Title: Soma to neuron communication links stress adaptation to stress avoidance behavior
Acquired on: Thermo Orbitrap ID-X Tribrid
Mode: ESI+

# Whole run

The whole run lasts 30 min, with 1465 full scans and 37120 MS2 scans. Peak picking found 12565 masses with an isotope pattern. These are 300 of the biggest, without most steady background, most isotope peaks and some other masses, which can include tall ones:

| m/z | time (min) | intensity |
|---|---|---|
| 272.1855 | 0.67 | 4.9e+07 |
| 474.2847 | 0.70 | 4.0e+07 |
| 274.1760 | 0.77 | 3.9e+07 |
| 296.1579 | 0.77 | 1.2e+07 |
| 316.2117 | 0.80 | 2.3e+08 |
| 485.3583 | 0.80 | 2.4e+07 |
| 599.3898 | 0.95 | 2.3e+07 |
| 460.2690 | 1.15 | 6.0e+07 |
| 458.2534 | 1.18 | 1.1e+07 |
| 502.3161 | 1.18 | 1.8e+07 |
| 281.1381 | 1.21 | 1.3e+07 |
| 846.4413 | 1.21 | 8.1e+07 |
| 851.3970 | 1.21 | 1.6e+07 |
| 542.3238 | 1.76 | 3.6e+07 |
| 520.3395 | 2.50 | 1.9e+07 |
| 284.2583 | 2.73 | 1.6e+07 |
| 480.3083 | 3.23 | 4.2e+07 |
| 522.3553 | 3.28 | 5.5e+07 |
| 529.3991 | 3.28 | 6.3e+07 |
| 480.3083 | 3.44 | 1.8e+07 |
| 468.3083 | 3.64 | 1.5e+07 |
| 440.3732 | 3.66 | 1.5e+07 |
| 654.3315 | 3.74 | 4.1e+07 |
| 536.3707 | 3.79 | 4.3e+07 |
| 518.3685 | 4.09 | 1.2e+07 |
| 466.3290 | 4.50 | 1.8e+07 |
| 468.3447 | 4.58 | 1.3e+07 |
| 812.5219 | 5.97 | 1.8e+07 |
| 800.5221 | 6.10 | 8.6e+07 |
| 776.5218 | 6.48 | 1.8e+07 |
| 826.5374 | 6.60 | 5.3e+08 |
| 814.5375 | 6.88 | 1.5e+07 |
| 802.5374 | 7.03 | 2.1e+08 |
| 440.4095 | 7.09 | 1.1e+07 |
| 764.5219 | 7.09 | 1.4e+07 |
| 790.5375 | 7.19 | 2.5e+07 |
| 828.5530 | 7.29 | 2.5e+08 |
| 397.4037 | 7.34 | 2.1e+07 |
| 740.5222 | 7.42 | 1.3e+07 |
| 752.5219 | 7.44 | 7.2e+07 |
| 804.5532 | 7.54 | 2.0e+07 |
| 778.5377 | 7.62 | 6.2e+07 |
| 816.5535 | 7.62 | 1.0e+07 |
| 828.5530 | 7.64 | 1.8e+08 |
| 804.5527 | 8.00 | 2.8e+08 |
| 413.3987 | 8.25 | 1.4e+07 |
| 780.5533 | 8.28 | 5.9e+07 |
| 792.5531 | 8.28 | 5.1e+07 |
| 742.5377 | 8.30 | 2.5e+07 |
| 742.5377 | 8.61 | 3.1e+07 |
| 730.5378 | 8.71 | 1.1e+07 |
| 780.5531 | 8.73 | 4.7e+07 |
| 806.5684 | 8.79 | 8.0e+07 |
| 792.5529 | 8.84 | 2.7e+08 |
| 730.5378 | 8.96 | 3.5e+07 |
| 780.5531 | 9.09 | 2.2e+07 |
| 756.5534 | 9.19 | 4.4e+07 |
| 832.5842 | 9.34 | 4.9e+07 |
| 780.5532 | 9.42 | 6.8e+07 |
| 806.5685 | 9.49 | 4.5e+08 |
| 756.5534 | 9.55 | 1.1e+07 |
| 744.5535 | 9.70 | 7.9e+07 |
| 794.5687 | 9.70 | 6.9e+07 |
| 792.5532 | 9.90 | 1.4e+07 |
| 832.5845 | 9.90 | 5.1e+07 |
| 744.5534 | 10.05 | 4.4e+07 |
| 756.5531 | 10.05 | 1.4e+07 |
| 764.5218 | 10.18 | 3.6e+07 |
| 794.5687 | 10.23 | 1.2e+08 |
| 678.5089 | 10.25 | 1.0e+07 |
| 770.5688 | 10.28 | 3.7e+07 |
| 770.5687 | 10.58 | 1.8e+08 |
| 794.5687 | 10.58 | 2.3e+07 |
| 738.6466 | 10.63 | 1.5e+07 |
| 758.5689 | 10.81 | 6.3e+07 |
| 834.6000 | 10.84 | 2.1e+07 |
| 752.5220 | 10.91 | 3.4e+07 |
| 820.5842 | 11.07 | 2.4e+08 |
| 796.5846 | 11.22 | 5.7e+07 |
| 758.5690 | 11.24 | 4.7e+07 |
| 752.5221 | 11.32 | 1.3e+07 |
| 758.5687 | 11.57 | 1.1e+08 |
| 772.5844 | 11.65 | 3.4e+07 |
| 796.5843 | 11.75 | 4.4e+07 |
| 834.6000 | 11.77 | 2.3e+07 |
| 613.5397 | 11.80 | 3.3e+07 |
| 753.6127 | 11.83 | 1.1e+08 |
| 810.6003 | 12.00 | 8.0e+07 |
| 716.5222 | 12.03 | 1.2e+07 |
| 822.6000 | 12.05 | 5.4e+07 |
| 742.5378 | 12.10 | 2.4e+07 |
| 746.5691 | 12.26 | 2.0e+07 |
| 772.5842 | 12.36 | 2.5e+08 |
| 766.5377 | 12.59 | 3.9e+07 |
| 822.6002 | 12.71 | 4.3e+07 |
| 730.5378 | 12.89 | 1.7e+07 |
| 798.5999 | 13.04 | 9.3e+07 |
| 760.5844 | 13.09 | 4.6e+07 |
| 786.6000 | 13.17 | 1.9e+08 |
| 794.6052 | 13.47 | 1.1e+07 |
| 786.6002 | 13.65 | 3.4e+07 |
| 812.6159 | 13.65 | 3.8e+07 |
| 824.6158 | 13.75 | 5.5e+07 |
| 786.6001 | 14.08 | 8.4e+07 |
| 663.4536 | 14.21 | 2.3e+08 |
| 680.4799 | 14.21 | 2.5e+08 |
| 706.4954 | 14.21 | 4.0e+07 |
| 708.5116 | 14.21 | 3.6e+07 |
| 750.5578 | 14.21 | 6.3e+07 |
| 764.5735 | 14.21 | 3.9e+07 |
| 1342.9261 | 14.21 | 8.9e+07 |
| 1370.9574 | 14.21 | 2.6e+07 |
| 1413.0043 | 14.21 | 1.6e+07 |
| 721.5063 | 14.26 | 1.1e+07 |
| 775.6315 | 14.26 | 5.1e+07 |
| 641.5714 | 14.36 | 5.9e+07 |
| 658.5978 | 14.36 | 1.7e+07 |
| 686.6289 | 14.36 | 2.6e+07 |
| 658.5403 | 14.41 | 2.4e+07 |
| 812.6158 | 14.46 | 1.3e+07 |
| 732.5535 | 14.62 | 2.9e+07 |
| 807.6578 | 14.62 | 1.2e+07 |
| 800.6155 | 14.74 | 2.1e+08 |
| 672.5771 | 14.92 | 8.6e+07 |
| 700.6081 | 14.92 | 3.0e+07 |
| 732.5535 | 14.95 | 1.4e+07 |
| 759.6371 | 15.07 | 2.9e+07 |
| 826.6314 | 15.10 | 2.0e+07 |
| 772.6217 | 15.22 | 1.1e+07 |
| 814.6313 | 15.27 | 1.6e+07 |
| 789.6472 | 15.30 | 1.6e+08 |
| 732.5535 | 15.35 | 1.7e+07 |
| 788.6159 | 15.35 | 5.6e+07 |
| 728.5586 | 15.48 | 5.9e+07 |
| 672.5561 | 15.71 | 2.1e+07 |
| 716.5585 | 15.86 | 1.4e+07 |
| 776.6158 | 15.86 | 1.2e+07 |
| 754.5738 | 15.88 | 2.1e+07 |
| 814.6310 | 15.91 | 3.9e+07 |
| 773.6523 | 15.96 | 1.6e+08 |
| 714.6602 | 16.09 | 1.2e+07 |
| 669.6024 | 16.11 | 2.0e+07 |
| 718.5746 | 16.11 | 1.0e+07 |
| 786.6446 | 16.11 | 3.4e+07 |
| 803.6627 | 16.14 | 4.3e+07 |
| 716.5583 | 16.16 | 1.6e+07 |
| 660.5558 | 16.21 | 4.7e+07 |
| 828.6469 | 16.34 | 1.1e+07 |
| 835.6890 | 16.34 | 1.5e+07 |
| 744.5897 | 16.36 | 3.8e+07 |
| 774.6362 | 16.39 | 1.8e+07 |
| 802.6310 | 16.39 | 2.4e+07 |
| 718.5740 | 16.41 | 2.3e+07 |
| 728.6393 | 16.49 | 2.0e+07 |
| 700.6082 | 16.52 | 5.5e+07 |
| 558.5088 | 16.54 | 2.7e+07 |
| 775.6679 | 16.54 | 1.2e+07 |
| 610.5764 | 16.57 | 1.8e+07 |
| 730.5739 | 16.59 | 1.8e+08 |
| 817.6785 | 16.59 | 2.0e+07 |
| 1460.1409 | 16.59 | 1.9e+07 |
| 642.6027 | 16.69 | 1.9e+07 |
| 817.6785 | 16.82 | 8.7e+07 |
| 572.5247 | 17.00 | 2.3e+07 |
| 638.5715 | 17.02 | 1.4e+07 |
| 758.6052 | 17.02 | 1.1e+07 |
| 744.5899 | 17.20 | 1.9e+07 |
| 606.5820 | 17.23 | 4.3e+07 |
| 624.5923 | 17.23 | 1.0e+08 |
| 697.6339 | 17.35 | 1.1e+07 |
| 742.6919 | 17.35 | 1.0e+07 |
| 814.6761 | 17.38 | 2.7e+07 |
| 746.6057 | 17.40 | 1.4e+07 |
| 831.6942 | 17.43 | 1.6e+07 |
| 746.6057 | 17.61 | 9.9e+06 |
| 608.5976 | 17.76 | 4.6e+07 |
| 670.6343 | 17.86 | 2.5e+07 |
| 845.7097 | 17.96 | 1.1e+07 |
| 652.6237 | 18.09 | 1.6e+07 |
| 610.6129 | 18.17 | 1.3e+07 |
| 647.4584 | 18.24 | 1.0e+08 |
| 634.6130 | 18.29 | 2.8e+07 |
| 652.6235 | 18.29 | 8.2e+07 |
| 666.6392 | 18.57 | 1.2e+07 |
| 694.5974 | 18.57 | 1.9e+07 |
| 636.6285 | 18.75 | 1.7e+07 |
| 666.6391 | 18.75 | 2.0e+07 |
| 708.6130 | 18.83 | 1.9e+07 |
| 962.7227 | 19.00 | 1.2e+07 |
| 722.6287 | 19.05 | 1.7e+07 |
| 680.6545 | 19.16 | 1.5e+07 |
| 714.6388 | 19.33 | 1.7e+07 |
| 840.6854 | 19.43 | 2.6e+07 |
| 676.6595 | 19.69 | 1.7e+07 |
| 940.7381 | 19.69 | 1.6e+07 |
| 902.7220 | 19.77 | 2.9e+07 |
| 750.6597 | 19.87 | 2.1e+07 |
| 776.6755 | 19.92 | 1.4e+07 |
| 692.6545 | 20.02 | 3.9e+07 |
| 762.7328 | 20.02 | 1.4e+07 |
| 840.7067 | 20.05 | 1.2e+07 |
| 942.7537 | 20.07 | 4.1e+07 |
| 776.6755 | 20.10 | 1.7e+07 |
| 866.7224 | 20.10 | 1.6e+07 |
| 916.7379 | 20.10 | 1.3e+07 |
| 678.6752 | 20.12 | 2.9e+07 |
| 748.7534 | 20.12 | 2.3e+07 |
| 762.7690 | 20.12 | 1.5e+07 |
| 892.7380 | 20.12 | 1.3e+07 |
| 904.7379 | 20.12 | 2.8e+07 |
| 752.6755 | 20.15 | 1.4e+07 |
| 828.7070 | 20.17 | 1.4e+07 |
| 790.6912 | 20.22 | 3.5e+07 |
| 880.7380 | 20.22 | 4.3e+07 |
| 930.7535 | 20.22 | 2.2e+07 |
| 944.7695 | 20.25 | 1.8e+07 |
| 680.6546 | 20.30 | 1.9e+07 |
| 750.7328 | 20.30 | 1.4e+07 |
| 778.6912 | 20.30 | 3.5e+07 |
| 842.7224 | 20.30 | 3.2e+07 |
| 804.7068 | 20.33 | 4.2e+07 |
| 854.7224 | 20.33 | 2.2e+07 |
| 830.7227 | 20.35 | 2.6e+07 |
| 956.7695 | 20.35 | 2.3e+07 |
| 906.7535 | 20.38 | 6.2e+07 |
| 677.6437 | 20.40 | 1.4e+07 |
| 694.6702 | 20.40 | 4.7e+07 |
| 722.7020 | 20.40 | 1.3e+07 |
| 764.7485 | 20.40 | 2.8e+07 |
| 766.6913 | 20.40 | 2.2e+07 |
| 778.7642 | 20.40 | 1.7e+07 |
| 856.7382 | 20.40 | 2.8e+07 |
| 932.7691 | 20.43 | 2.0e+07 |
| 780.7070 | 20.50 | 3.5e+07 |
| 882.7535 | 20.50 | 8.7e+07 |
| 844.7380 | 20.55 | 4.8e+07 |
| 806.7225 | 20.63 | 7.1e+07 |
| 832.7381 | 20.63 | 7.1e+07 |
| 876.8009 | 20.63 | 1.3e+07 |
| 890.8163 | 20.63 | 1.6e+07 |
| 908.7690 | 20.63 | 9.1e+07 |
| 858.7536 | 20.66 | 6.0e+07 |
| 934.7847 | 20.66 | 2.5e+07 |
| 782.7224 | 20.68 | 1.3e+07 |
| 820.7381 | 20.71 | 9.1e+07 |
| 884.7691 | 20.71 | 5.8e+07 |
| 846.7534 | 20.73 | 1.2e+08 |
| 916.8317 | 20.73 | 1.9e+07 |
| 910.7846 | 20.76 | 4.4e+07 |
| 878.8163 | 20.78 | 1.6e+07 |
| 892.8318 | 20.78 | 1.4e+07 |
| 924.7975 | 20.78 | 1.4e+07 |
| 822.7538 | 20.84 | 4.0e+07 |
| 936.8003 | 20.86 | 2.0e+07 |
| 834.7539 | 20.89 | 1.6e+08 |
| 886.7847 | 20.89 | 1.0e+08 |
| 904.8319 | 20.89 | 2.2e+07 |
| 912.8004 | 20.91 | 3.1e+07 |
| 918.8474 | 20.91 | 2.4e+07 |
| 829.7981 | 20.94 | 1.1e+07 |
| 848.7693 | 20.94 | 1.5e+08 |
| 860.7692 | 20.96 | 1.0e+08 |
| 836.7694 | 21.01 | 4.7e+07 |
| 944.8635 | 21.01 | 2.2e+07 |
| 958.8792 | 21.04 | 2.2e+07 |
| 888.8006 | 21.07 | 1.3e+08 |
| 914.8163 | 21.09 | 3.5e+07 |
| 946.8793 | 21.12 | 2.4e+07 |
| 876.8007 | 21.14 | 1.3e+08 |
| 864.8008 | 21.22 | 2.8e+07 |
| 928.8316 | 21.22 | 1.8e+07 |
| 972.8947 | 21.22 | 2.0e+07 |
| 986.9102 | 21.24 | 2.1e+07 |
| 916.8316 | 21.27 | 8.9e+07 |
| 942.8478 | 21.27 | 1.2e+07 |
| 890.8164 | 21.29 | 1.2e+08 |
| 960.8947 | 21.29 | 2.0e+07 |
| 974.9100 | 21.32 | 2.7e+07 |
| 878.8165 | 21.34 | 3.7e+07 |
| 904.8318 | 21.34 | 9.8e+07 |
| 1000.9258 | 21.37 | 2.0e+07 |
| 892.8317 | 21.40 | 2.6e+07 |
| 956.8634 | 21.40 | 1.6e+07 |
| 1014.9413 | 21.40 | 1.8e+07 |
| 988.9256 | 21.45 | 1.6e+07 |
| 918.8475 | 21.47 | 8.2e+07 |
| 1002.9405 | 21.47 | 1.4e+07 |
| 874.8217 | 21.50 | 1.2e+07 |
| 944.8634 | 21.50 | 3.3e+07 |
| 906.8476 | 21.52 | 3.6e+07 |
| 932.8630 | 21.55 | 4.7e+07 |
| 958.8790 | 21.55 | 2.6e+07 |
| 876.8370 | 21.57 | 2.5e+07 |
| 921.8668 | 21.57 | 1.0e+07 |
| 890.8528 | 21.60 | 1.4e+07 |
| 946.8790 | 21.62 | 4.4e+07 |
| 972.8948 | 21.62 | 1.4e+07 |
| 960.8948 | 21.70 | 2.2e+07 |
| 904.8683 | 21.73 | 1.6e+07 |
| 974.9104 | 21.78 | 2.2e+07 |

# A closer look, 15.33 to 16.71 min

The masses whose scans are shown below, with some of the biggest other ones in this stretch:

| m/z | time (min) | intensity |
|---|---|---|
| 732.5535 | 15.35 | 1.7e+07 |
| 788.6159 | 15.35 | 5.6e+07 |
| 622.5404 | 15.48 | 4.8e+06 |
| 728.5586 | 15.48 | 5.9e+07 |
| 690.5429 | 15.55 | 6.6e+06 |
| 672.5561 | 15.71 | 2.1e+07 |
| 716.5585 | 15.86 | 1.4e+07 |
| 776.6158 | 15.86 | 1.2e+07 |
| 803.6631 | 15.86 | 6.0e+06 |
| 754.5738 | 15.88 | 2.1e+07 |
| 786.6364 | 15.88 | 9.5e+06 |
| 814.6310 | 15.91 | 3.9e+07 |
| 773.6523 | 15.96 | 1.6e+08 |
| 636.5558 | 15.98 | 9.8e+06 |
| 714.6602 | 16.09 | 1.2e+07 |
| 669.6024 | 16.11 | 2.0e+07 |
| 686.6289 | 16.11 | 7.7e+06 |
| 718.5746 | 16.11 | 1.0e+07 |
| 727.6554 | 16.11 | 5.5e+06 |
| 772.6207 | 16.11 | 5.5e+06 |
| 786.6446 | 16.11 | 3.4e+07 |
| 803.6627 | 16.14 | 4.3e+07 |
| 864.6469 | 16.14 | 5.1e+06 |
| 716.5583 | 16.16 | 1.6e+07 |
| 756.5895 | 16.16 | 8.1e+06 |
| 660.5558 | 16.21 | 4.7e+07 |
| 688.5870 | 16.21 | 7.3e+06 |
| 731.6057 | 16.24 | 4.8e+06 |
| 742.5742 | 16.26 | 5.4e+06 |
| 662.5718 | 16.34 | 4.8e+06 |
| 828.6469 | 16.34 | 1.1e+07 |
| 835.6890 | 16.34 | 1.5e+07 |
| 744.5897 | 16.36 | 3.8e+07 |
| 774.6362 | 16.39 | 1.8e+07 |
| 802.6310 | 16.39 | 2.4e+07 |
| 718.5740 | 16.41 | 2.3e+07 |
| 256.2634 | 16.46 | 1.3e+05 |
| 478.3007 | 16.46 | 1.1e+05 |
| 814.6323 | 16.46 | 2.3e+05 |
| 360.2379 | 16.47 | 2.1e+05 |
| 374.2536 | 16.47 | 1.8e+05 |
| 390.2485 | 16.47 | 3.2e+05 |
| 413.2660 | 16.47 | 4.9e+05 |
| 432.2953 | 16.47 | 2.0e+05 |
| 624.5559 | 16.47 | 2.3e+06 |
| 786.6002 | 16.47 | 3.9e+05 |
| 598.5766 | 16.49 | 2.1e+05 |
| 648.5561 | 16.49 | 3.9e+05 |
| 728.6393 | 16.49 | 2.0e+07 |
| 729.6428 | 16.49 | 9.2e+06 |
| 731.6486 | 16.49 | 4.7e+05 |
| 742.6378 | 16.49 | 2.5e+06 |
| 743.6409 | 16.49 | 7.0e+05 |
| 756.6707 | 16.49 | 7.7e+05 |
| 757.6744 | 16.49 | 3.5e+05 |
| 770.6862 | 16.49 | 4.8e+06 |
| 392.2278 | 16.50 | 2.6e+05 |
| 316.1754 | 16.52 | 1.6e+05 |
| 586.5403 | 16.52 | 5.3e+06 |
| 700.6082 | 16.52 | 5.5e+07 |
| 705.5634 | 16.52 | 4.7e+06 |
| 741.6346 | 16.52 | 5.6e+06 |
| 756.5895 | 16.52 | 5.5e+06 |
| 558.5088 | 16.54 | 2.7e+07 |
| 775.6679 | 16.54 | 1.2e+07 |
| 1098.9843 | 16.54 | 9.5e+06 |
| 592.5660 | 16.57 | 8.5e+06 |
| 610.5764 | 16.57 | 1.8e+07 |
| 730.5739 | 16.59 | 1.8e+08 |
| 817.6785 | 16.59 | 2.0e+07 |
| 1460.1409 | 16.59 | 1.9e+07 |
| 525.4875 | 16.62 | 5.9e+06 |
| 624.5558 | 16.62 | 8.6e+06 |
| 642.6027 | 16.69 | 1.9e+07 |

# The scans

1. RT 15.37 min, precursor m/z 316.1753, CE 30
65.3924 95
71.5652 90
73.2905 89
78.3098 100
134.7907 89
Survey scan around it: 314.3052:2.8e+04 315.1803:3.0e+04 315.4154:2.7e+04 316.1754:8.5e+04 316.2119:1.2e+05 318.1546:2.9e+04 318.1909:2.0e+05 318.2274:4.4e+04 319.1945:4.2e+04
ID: Tentative composition C15H26NO6+. This ion alone may not settle the call. Much of the strong signal is not assigned to this ion. The spectrum may be mixed.

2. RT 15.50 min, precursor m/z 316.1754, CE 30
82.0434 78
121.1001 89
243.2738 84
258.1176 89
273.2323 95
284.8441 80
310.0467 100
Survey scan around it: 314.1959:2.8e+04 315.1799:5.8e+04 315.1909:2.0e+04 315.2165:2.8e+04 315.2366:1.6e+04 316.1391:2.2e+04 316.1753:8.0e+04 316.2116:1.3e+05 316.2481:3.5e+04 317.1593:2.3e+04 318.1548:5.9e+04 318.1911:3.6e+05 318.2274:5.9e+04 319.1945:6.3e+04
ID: Tentative composition C15H26NO6+. This scan alone may not settle the call. Much of the strong signal is not assigned to this ion. The spectrum may be mixed.

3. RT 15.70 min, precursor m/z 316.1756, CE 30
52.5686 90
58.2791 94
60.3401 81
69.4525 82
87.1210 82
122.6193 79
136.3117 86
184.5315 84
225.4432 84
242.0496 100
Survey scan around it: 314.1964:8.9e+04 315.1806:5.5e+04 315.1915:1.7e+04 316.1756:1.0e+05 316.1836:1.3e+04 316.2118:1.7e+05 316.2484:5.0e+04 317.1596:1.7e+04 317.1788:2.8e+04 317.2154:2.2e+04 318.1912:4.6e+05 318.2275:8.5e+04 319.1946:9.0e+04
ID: Tentative composition C15H26NO6+. This scan alone may not settle the call. Much of the strong signal is not assigned to this ion. The spectrum may be mixed.

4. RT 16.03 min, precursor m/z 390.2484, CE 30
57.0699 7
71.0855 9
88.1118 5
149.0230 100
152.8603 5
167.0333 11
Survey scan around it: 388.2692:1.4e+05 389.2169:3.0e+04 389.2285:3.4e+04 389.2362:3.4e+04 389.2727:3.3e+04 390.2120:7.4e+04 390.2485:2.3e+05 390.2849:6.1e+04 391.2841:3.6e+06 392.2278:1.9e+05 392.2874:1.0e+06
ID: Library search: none. Formula: undetermined. Fragments with one fitting formula: 88.1118 C5H14N+, 71.0855 C5H11+, 57.0699 C4H9+.

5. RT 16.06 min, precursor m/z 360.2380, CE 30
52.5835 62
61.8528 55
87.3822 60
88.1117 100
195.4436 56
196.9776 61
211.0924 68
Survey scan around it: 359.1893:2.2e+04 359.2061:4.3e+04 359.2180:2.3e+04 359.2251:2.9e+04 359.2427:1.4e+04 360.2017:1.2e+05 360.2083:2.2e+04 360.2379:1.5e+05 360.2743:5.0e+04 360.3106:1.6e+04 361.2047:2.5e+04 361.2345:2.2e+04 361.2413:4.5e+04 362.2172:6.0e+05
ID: Tentative composition C18H34NO6+. This scan alone may not settle the call. Much of the strong signal is not assigned to this ion. The spectrum may be mixed.

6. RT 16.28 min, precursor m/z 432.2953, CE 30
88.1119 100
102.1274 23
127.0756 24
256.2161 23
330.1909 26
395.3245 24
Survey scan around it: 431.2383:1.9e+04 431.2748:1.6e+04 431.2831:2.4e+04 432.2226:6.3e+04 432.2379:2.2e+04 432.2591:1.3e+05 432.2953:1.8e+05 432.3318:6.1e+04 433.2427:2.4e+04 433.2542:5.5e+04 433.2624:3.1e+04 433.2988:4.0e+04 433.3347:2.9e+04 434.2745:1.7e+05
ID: Tentative composition C22H42NO7+. This scan alone may not settle the call. (p = 0.83) The spectrum may be mixed.
Annotated peaks: 330.1909 C16H28NO6+; 127.0756 C7H11O2+; 102.1274 C6H16N+; 88.1119 C5H14N+

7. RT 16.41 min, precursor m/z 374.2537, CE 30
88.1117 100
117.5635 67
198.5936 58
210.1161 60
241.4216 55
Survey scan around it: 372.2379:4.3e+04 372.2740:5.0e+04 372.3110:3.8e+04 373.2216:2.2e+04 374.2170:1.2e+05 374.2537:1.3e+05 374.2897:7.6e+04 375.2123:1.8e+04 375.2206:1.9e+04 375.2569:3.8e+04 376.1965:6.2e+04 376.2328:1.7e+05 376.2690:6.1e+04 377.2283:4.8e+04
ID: Tentative composition C19H36NO6+. This scan alone may not settle the call. Much of the strong signal is not assigned to this ion. The spectrum may be mixed.

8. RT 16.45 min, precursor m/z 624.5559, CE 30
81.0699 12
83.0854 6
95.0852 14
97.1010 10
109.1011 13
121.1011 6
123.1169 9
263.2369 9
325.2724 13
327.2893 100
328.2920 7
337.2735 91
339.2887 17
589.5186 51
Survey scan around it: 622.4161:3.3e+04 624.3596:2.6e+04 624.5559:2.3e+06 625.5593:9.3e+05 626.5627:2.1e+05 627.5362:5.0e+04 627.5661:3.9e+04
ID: DG 17:0_18:2, C38H70O5, [M+NH4]+; diacylglycerol by its class-specific fragments.
Annotated peaks: 589.5186 C38H69O4+ (loss of H2O + NH3); 339.2887 C21H39O3+; 337.2735 C21H37O3+; 327.2893 C20H39O3+; 325.2724 C20H37O3+; 263.2369 C18H31O+; 123.1169 C9H15+; 121.1011 C9H13+; 109.1011 C8H13+; 97.1010 C7H13+; 95.0852 C7H11+; 83.0854 C6H11+; 81.0699 C6H9+

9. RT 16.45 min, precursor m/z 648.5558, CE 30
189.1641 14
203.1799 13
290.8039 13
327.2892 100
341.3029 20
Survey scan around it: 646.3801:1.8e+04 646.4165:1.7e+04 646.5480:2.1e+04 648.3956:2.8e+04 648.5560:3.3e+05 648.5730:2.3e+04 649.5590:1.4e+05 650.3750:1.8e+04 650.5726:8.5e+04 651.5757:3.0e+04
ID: Likely formula C40H70O5 ([M+NH4]+, ion C40H74NO5+). (p = 0.93). Class: Glycerolipids.
Annotated peaks: 327.2892 C20H39O3+; 203.1799 C15H23+; 189.1641 C14H21+

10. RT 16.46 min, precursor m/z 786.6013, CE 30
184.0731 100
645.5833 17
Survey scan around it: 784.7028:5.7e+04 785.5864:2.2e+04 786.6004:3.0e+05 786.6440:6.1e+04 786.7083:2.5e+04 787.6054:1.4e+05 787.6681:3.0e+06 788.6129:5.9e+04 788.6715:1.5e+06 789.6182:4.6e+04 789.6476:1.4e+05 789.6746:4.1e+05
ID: The ion is C44H85NO8P+. (p = 1.00).
Annotated peaks: 184.0731 C5H15NO4P+

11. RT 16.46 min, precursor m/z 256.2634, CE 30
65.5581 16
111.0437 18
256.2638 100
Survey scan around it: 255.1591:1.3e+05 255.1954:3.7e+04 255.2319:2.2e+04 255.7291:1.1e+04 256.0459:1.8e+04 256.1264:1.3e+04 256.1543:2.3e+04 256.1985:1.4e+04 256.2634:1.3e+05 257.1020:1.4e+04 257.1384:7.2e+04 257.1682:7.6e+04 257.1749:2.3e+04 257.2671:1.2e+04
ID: Tentative composition C16H34NO+. Possibly formed in the source.

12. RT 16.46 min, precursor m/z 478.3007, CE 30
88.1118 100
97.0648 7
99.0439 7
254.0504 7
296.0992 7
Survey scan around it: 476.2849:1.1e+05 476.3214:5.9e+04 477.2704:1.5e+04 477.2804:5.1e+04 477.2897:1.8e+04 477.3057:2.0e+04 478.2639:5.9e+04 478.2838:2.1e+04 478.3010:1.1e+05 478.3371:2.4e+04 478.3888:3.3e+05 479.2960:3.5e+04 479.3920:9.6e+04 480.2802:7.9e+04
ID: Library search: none. Candidate ion formulas, none certain: C23H44NO9+ 0.76. Under C23H44NO9+: fragment formulas: 254.0504 C7H12NO9+, 99.0439 C5H7O2+, 97.0648 C6H9O+. The spectrum may be mixed.

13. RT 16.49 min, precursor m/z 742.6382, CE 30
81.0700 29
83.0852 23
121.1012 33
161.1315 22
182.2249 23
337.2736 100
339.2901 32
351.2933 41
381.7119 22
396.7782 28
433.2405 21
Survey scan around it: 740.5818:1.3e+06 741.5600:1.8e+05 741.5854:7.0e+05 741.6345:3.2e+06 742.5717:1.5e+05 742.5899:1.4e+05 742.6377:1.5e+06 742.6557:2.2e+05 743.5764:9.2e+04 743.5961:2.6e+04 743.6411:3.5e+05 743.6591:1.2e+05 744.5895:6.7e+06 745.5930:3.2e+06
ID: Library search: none. Formula: undetermined. Fragments with one fitting formula: 121.1012 C9H13+, 83.0852 C6H11+, 81.0700 C6H9+.

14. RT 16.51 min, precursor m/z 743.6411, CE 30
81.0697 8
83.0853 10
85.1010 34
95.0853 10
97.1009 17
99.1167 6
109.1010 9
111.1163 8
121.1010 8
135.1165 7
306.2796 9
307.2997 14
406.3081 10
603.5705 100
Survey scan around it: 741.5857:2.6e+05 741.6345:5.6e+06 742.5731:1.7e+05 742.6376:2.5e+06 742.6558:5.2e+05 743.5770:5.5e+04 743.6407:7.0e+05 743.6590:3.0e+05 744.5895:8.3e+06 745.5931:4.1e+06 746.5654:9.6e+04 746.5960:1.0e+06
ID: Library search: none. Candidate ion formulas, none certain: C43H88N2O5P+ 0.16. Fragments with one fitting formula: 135.1165 C10H15+, 121.1010 C9H13+, 111.1163 C8H15+, 109.1010 C8H13+, 99.1167 C7H15+, 97.1009 C7H13+, 95.0853 C7H11+, 85.1010 C6H13+, 83.0853 C6H11+, 81.0697 C6H9+.

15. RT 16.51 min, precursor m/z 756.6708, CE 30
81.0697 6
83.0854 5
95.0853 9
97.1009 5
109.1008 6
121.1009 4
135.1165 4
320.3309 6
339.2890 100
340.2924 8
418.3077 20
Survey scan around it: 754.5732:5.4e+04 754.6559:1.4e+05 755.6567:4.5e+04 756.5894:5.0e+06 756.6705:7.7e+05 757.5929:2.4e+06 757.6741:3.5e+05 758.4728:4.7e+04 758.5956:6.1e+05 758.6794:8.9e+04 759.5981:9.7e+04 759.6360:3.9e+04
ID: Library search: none. Candidate ion formulas, none certain: C45H90NO7+ 0.89. Under C45H90NO7+: fragment formulas: 339.2890 C21H39O3+, 320.3309 C22H42N+, 135.1165 C10H15+, 121.1009 C9H13+, 109.1008 C8H13+, 97.1009 C7H13+, 95.0853 C7H11+, 83.0854 C6H11+, 81.0697 C6H9+. The spectrum may be mixed.

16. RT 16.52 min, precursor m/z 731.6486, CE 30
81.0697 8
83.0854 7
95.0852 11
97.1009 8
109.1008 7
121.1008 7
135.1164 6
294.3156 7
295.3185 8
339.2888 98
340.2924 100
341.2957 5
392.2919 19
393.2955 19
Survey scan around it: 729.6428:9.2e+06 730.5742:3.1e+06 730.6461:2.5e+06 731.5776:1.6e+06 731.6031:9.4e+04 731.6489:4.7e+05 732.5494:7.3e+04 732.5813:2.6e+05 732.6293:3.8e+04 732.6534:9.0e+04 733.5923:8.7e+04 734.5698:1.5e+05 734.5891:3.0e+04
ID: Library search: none. Formula: undetermined. Fragments with one fitting formula: 135.1164 C10H15+, 121.1008 C9H13+, 109.1008 C8H13+, 97.1009 C7H13+, 95.0852 C7H11+, 83.0854 C6H11+, 81.0697 C6H9+. The spectrum may be mixed.

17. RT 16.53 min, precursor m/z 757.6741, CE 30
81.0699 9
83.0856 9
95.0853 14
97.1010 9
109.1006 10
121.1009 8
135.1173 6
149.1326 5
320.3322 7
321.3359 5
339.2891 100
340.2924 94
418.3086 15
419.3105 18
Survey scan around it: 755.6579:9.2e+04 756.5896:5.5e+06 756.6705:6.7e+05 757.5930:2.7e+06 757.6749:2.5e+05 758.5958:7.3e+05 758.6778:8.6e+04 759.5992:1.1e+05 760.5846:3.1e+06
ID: Reads as siloxane background ion. This scan alone may not settle the call. (p = 0.93) The spectrum may be mixed.

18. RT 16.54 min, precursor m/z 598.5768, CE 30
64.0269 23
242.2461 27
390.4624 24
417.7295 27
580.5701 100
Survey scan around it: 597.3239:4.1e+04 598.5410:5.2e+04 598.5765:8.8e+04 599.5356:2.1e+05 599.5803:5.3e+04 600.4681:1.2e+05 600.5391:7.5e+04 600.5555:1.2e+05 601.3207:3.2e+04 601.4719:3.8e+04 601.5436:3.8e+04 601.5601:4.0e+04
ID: Tentative composition C37H76NO4+.

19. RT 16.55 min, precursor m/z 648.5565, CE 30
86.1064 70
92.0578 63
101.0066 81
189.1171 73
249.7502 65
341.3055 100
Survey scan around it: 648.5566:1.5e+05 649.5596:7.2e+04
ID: The ion is C40H74NO5+. This scan alone may not settle the call. Much of the strong signal is not assigned to this ion.

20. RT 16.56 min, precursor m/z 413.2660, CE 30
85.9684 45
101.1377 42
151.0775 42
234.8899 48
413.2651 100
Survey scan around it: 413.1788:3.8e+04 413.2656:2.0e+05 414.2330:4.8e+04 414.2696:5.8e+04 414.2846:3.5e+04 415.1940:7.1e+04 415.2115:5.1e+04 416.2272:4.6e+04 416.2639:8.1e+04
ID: The ion is C24H38NaO4+. This scan alone may not settle the call. Much of the strong signal is not assigned to this ion.

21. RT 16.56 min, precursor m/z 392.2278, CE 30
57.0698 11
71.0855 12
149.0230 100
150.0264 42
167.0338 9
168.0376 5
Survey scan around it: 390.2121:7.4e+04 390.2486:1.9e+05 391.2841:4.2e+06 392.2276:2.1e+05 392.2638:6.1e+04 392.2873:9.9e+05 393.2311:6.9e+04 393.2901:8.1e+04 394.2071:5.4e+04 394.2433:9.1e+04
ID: Tentative composition C18H34NO8+. The call may need more than this one scan. (p = 0.63) The spectrum may be mixed.
Annotated peaks: 167.0338 C8H7O4+; 149.0230 C8H5O3+; 71.0855 C5H11+; 57.0698 C4H9+

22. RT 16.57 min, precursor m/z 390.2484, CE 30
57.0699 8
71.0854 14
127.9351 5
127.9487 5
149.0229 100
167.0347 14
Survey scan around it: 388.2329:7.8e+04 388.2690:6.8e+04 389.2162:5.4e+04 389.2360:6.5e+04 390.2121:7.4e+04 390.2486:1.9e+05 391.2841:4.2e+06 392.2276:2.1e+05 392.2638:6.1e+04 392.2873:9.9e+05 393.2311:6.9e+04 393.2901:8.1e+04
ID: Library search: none. Formula: undetermined. Fragments with one fitting formula: 71.0854 C5H11+, 57.0699 C4H9+.

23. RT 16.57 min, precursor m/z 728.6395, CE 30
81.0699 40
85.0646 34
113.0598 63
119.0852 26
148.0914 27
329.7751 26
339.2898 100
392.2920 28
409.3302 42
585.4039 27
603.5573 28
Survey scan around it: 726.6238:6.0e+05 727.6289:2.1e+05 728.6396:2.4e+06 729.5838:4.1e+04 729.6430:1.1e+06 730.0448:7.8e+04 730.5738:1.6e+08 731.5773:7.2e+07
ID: Tentative composition C43H86NO7+. This scan alone may not settle the call.

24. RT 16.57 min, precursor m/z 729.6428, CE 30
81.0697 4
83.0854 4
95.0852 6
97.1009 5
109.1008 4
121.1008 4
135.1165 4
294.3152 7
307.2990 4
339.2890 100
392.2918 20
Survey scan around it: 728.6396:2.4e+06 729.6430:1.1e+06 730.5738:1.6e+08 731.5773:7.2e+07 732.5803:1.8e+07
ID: Tentative composition C43H86NO7+. The selected precursor is its M+1 isotope peak. (p = 0.79)

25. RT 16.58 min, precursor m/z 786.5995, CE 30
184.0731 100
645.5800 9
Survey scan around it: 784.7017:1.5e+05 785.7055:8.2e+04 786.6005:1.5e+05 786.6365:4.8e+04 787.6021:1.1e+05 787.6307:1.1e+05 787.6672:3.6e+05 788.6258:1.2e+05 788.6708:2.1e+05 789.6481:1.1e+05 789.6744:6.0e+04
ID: The ion is C44H85NO8P+. (p = 1.00).
Annotated peaks: 645.5800 C42H77O4+; 184.0731 C5H15NO4P+

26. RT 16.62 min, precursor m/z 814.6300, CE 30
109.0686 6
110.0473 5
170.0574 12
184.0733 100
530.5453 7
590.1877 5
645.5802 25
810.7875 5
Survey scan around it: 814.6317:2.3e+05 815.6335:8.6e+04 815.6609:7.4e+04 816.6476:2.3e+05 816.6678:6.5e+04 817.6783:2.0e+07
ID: Lipid: PC 38:2 (C46H88NO8P, [M+H]+).
Annotated peaks: 645.5802 C42H77O4+; 184.0733 C5H15NO4P+; 170.0574 C4H13NO4P+

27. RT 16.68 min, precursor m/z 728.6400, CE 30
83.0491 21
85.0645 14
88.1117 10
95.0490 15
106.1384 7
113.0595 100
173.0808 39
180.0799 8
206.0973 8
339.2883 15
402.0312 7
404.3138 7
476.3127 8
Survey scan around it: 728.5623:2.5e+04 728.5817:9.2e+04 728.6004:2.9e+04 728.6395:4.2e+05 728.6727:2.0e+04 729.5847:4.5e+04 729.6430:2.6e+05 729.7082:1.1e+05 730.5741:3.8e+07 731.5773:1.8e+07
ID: Likely formula C43H82O7 ([M+NH4]+, ion C43H86NO7+). (p = 0.71).
Annotated peaks: 339.2883 C21H39O3+; 180.0799 C13H10N+; 173.0808 C8H13O4+; 113.0595 C6H9O2+; 95.0490 C6H7O+; 85.0645 C5H9O+; 83.0491 C5H7O+

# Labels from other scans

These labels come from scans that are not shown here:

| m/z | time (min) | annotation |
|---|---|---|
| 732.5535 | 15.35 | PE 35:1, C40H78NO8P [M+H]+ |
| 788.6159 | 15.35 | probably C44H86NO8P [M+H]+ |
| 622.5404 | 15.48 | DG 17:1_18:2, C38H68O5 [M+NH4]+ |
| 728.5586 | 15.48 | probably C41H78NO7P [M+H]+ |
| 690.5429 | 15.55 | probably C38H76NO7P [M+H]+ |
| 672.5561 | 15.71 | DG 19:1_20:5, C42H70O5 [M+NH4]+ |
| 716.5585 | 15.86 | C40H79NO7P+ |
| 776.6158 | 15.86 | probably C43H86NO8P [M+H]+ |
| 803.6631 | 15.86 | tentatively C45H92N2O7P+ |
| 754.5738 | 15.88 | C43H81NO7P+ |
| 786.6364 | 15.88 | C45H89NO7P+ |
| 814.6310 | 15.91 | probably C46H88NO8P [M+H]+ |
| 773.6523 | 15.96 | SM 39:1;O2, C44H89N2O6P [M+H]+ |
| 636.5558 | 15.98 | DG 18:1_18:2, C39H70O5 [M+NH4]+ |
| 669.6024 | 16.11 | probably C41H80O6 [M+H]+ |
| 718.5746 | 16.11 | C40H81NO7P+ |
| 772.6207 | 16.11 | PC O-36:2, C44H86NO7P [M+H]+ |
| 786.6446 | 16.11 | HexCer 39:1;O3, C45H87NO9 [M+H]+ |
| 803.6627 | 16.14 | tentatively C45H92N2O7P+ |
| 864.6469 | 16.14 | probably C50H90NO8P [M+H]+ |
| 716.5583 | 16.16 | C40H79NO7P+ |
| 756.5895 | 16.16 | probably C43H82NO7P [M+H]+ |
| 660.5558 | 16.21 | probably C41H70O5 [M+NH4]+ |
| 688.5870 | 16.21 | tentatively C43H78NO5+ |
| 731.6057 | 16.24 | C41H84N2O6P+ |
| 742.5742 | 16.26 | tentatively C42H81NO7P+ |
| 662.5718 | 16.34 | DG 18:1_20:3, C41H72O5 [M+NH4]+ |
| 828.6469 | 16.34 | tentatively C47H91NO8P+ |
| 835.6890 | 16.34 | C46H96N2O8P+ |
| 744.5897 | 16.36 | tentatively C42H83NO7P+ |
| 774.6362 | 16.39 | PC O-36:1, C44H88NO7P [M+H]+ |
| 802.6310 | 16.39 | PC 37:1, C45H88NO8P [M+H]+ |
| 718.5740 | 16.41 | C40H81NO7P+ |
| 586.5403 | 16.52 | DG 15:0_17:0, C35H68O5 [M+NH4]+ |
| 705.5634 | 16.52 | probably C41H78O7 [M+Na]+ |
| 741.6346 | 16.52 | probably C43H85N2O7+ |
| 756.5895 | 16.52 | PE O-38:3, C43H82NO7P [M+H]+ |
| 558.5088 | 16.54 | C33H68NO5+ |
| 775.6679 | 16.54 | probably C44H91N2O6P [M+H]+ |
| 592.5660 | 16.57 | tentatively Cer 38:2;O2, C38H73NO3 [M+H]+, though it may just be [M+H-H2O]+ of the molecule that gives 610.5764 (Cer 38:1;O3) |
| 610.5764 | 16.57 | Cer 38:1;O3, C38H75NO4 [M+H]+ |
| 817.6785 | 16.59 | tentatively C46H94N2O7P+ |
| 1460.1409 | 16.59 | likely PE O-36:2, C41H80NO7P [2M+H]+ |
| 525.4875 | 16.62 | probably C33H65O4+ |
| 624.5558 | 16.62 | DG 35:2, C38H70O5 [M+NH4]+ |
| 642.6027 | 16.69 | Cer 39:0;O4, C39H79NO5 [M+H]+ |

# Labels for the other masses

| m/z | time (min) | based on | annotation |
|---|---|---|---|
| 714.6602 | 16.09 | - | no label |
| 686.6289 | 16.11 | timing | probably [M+NH4]+ of the molecule that gives 669.6024 (C41H80O6) |
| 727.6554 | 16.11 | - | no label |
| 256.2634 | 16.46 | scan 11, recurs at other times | tentatively C16H34NO+ (perhaps background, or a peak's tail) |
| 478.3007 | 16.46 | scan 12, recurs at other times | no label (perhaps background, or a peak's tail) |
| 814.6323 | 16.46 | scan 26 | PC 38:2, C46H88NO8P [M+H]+ |
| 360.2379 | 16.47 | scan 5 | tentatively C18H34NO6+ (the spectrum may be mixed) |
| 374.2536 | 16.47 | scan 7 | tentatively C19H36NO6+ (the spectrum may be mixed) |
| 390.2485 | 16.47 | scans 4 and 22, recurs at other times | no label (perhaps background, or a peak's tail) |
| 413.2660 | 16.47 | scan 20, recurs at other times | probably C24H38NaO4+ (the spectrum may be mixed) (perhaps background, or a peak's tail) |
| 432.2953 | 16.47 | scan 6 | tentatively C22H42NO7+ (the spectrum may be mixed) |
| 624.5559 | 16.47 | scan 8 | DG 17:0_18:2, C38H70O5 [M+NH4]+ |
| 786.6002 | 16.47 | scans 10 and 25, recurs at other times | C44H85NO8P+ (perhaps background, or a peak's tail) |
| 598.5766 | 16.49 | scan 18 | tentatively C37H76NO4+ |
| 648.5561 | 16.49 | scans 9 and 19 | probably C40H70O5 [M+NH4]+ |
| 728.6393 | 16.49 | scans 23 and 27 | probably C43H82O7 [M+NH4]+ |
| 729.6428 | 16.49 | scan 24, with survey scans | probably an isotope peak of 728.6393 |
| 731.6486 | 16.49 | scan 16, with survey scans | probably an isotope peak of 728.6393 |
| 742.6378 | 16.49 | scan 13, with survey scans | probably an isotope peak of 741.6346 |
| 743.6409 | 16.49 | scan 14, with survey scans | probably an isotope peak of 741.6346 |
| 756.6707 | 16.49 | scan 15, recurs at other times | no label (perhaps background, or a peak's tail) |
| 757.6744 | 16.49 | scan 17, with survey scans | probably an isotope peak of 756.6707 |
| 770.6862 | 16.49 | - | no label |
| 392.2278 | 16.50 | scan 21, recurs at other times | tentatively C18H34NO8+ (the spectrum may be mixed) (perhaps background, or a peak's tail) |
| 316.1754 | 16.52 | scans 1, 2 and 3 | tentatively C15H26NO6+ (the spectrum may be mixed) |
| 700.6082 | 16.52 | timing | probably [M+NH4]+ of the molecule that gives 705.5634 (C41H78O7) |
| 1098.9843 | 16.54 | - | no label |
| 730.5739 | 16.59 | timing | probably [M+H]+ of the molecule that gives 1460.1409 (likely PE O-36:2) |

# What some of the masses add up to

- At 16.11 min, 2 masses probably come from one molecule, C41H80O6: 669.6024 [M+H]+ and 686.6289 [M+NH4]+.
- At 16.52 min, 2 masses probably come from one molecule, C41H78O7: 705.5634 [M+Na]+ and 700.6082 [M+NH4]+.
- At 16.59 min, 2 masses probably come from one molecule, likely PE O-36:2 (C41H80NO7P): 1460.1409 [2M+H]+ and 730.5739 [M+H]+.